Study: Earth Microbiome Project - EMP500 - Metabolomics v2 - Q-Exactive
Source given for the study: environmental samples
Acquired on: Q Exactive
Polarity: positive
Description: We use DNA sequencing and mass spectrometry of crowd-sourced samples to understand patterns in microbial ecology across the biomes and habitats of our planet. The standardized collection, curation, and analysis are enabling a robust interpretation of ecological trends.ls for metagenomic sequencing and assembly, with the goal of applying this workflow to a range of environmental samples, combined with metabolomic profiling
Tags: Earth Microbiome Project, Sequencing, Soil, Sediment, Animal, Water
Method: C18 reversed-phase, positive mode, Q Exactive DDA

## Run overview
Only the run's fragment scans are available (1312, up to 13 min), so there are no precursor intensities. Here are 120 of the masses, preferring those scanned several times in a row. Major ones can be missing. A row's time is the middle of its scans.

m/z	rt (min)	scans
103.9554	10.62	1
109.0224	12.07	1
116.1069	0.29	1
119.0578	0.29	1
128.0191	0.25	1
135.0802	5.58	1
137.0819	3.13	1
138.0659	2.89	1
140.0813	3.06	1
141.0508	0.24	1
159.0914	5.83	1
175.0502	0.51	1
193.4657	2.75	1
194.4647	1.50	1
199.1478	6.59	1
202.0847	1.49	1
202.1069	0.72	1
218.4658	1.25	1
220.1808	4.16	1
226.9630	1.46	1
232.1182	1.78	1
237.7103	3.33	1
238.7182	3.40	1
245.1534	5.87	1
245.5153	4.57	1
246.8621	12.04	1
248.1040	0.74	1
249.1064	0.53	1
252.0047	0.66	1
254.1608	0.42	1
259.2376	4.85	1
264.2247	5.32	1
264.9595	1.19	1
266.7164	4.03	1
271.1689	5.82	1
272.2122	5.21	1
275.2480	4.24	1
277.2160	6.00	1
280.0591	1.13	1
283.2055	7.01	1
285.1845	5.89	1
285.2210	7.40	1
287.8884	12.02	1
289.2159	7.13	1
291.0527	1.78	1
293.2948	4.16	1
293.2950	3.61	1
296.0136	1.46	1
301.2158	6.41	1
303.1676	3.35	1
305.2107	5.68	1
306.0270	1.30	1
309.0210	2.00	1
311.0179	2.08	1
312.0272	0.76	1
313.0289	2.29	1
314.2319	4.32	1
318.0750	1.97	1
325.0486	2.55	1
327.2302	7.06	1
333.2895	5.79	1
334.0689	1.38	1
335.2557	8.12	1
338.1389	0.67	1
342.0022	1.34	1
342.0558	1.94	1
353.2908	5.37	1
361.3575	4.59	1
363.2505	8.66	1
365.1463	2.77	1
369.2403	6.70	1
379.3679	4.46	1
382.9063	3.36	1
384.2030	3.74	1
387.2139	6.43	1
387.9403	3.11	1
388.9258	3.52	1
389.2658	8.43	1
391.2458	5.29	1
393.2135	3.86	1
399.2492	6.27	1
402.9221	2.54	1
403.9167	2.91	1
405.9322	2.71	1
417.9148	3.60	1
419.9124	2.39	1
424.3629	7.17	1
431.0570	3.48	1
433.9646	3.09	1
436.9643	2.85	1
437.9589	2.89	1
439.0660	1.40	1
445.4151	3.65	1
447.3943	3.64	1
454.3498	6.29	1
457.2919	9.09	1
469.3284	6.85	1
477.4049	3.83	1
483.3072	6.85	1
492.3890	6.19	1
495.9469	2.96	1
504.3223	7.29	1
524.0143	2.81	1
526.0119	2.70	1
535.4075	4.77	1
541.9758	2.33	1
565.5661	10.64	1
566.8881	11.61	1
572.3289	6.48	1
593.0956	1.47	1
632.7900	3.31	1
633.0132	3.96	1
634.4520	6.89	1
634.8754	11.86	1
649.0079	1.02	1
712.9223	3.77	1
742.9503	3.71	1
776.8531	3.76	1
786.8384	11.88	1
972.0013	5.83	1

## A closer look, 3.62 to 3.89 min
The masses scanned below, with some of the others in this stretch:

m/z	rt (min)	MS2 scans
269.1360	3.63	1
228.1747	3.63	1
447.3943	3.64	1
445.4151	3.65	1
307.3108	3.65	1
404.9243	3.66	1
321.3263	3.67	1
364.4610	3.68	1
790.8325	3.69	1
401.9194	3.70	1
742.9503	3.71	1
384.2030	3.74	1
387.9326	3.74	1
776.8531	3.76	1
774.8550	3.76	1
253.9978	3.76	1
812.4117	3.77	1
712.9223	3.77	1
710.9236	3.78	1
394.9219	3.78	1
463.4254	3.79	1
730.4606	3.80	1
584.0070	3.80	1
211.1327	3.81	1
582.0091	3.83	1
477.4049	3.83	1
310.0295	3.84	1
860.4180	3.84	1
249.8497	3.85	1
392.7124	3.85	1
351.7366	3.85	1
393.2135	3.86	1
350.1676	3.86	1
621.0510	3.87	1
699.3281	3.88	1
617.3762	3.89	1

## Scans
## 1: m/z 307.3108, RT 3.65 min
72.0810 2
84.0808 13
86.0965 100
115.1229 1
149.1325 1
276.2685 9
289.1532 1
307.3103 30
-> Ion C20H39N2+, likely [M+H]+ of C20H38N2; structure open.
Chance of each structure for C20H38N2 [M+H]+:
- CNCCCCNCC=C(C)CCC=C(C)CCC=C(C)C (in silico), p=23%
- something else, p=77%

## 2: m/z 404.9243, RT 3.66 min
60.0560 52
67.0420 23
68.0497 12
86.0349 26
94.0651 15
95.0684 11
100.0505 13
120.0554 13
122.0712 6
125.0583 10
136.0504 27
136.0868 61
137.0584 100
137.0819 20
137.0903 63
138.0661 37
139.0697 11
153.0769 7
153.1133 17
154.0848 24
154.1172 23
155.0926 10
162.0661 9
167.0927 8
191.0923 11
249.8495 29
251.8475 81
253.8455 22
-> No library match. No confident formula. By mass alone: 153.1133 C7H13N4+, 138.0661 C6H8N3O+, 137.0819 C6H9N4+, 136.0868 C7H10N3+, 94.0651 C6H8N+.

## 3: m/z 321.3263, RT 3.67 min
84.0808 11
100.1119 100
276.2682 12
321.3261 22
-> Assigned ions: 276.2682 C19H34N+, 100.1119 C6H14N+, 84.0808 C5H10N+. Ion C21H41N2+, likely [M+H]+ of C21H40N2; structure open.

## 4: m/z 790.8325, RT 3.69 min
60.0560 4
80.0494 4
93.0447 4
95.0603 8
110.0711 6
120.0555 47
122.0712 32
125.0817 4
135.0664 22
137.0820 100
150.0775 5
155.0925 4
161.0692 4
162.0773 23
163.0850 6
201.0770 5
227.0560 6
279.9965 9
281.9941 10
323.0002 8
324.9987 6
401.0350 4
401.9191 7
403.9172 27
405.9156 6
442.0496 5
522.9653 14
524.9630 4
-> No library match. No confident formula. By mass alone: 162.0773 C7H8N5+, 137.0820 C6H9N4+, 135.0664 C6H7N4+, 122.0712 C6H8N3+, 120.0555 C6H6N3+.

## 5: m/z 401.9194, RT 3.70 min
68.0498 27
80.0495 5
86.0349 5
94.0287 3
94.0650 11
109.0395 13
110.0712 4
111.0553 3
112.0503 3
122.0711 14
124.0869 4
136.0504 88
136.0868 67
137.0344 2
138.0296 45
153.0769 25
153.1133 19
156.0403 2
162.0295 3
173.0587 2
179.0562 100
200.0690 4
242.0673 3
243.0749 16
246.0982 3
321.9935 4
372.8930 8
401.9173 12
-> Ion C11H10Br2N5O2+, likely [M+H]+ of C11H9Br2N5O2; structure open.
Chance of each structure for C11H9Br2N5O2 [M+H]+:
- N=C1NC(=O)C(=CC2CNC(=O)c3cc(Br)c(Br)n32)N1 (in silico), p=9%
- N=C1NC(=O)C(=C2CCNC(=O)c3[nH]c(Br)c(Br)c32)N1, p=4%
- something else, p=87%

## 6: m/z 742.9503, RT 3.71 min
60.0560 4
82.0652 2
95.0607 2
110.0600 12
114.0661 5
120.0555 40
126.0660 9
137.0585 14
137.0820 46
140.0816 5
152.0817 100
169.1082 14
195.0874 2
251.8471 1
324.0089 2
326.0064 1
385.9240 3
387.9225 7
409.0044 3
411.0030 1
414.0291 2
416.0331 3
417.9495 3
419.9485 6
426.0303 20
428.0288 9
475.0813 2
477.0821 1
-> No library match. No confident formula. By mass alone: 169.1082 C7H13N4O+, 152.0817 C7H10N3O+, 137.0820 C6H9N4+, 120.0555 C6H6N3+, 110.0600 C6H8NO+.

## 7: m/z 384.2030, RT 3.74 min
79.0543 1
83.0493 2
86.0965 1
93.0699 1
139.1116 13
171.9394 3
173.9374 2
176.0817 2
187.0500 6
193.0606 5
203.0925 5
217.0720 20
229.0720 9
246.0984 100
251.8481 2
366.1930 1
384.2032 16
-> Formula only (level 4): C20H25N5O3, [M+H]+.

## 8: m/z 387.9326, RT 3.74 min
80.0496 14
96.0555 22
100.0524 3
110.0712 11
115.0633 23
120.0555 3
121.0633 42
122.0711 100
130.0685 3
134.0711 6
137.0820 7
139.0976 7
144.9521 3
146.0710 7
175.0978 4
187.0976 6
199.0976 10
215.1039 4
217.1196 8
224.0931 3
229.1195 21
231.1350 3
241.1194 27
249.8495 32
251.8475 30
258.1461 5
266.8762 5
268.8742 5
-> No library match. No confident formula. By mass alone: 137.0820 C6H9N4+, 122.0711 C6H8N3+, 110.0712 C5H8N3+, 96.0555 C4H6N3+, 80.0496 C5H6N+.

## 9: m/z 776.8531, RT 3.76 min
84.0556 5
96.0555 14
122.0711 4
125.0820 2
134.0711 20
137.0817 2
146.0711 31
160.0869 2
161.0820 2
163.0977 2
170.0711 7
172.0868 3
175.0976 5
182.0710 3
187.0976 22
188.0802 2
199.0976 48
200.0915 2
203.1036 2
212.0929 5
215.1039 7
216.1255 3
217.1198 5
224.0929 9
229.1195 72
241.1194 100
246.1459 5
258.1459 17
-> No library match. No confident formula. By mass alone: 170.0711 C10H8N3+, 146.0711 C8H8N3+, 134.0711 C7H8N3+, 96.0555 C4H6N3+.

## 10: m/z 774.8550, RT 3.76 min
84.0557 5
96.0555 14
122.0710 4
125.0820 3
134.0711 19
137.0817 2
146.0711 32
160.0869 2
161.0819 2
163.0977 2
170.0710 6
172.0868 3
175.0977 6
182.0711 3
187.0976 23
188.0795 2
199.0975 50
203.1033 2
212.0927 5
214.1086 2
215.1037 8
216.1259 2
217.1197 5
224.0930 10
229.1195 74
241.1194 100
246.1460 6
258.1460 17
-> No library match. No confident formula. By mass alone: 170.0710 C10H8N3+, 146.0711 C8H8N3+, 134.0711 C7H8N3+, 96.0555 C4H6N3+.

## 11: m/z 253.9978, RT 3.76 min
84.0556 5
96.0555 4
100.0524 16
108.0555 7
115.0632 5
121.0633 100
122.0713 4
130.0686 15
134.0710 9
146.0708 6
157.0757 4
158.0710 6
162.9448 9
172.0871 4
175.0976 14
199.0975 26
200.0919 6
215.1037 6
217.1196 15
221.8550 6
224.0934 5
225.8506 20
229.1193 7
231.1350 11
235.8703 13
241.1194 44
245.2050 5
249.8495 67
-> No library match. No confident formula.

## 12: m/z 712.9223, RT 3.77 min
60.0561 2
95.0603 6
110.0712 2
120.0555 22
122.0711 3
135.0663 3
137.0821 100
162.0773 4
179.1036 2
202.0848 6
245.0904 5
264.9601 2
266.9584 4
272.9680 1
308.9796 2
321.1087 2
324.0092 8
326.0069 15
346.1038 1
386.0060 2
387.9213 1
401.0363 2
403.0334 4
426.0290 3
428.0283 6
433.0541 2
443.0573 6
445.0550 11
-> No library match. No confident formula. By mass alone: 137.0821 C6H9N4+, 120.0555 C6H6N3+, 95.0603 C5H7N2+.

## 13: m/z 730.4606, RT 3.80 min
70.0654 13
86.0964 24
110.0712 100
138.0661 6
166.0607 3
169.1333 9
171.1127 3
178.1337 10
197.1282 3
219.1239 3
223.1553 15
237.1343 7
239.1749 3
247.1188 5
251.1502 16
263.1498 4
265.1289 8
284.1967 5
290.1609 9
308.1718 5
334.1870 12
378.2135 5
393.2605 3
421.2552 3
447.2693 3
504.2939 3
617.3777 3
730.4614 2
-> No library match. Ranked ion formulas (unconfirmed): C35H64N5O11+ 0.15. By mass alone: 169.1333 C9H17N2O+, 138.0661 C6H8N3O+, 110.0712 C5H8N3+, 86.0964 C5H12N+, 70.0654 C4H8N+. Often a marker: 110.0712 (histidine immonium), 86.0964 (leucine or isoleucine immonium); isomers are possible.

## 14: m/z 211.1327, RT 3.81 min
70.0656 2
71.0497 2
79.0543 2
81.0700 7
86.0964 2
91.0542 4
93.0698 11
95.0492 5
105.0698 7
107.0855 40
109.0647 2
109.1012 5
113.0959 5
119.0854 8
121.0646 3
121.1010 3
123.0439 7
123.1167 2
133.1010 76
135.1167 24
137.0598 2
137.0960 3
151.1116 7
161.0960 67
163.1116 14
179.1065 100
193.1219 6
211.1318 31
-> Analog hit: Loliolide | CC1(C)CC(O)CC2(C)OC(=O)C=C12 | [M+H]+ | delta +14.0157 | +CH2. 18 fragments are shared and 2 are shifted. Likely C12H18O3, observed as [M+H]+. Suggests one more CH2 (methylated form or homolog).

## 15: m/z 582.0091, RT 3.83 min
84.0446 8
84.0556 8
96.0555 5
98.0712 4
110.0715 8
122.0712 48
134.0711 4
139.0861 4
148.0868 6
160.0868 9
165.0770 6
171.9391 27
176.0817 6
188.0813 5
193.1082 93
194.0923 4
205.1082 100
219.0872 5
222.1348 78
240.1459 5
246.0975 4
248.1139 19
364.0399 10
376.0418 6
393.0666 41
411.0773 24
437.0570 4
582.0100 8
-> Fragments: 205.1082 C10H13N4O+, 193.1082 C9H13N4O+. [M+H]+ of C20H21Br2N7O4, probably Nc1nc(C2C(CNC(=O)c3cc(Br)c[nH]3)C(CNC(=O)c3cc(Br)c[nH]3)C2C(=O)O)c[nH]1. Likely class: Carboxylic acids and derivatives.
Chance of each structure for C20H21Br2N7O4 [M+H]+:
- Nc1nc(C2C(CNC(=O)c3cc(Br)c[nH]3)C(CNC(=O)c3cc(Br)c[nH]3)C2C(=O)O)c[nH]1, p=75%
- something else, p=25%

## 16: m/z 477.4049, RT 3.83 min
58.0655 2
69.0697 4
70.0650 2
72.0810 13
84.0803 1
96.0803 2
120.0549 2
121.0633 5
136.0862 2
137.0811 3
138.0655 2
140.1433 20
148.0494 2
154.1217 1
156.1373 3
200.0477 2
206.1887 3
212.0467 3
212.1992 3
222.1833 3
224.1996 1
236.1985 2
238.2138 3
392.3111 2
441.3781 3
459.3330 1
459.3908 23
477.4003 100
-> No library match. No confident formula. By mass alone: 140.1433 C9H18N+, 137.0811 C5H13O4+, 72.0810 C4H10N+, 70.0650 C4H8N+, 69.0697 C5H9+.

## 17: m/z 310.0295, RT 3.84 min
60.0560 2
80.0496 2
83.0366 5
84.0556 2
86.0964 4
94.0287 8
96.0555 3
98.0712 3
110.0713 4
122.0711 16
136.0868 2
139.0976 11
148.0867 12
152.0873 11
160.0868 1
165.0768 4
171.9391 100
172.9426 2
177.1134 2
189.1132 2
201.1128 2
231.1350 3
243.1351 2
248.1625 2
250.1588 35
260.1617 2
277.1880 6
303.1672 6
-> Assigned product ions: 171.9391 C5H3BrNO+, 165.0768 C7H9N4O+, 148.0867 C8H10N3+, 139.0976 C6H11N4+, 122.0711 C6H8N3+, 94.0287 C5H4NO+. Ion C11H13BrN5O+, likely [M+H]+ of C11H12BrN5O; structure open.
Chance of each structure for C11H12BrN5O [M+H]+:
- Nc1ncc(CC=CNC(=O)c2cc(Br)c[nH]2)[nH]1, p=16%
- N=c1[nH]cc(C=CCNC(=O)c2ccc(Br)[nH]2)[nH]1, p=8%
- NC1=NCC(=CC2CN=C(c3cc(Br)c[nH]3)O2)N1, p=5%
- something else, p=71%

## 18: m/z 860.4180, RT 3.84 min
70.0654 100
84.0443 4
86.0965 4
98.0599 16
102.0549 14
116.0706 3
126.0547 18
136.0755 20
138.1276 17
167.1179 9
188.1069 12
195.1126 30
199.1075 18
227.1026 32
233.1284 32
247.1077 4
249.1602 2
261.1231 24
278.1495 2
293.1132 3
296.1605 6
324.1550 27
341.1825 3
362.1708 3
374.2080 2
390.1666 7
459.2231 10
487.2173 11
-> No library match. No confident formula. By mass alone: 138.1276 C9H16N+, 136.0755 C8H10NO+, 126.0547 C6H8NO2+, 98.0599 C5H8NO+, 70.0654 C4H8N+. Often a marker: 136.0755 (tyrosine immonium), 70.0654 (proline immonium); isomers are possible.

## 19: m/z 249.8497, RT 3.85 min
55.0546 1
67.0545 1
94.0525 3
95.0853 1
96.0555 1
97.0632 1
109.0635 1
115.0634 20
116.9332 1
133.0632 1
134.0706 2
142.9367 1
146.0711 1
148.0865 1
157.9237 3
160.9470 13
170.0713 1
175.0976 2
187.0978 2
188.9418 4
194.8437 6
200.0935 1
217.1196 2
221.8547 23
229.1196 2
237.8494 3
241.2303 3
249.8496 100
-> Assigned ions: 221.8547 C4H2Br2N+, 194.8437 C3HBr2+, 157.9237 C4HBrNO+, 116.9332 C3H2Br+. Best ion formula, uncertain: C5H2Br2NO+.

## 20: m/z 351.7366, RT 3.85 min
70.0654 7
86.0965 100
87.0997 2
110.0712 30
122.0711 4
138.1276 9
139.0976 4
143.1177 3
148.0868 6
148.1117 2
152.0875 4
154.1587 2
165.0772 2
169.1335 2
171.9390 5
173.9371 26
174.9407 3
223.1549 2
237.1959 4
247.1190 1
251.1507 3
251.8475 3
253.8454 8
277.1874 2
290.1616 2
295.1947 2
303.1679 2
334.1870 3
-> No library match. No confident formula. By mass alone: 148.0868 C8H10N3+, 138.1276 C9H16N+, 110.0712 C5H8N3+, 86.0965 C5H12N+, 70.0654 C4H8N+. Often a marker: 110.0712 (histidine immonium), 86.0965 (leucine or isoleucine immonium); isomers are possible.

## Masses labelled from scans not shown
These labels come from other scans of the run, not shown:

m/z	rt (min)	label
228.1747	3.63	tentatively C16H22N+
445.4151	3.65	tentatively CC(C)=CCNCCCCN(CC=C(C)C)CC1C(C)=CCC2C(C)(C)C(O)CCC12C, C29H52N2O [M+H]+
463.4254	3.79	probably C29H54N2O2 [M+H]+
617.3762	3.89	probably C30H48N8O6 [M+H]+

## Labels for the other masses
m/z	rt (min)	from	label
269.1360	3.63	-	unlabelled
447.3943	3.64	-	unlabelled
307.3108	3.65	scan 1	probably C20H38N2 [M+H]+
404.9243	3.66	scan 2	unlabelled
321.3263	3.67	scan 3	probably C21H40N2 [M+H]+
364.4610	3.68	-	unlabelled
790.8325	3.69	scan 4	unlabelled
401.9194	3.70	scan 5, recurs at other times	probably C11H9Br2N5O2 [M+H]+ (perhaps background, or a peak's tail)
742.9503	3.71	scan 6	unlabelled
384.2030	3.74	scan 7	probably C20H25N5O3 [M+H]+
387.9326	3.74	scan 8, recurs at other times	unlabelled (perhaps background, or a peak's tail)
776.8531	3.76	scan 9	unlabelled
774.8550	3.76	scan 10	unlabelled
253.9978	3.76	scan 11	unlabelled
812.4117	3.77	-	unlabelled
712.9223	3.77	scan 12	unlabelled
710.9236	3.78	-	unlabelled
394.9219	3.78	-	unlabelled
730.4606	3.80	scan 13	unlabelled
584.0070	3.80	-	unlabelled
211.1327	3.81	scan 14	probably C12H18O3 [M+H]+
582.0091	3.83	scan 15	likely Nc1nc(C2C(CNC(=O)c3cc(Br)c[nH]3)C(CNC(=O)c3cc(Br)c[nH]3)C2C(=O)O)c[nH]1, C20H21Br2N7O4 [M+H]+
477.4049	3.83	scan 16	unlabelled
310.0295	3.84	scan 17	probably C11H12BrN5O [M+H]+
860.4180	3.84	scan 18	unlabelled
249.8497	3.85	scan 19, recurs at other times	tentatively C5H2Br2NO+ (perhaps background, or a peak's tail)
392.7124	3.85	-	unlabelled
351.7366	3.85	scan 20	unlabelled
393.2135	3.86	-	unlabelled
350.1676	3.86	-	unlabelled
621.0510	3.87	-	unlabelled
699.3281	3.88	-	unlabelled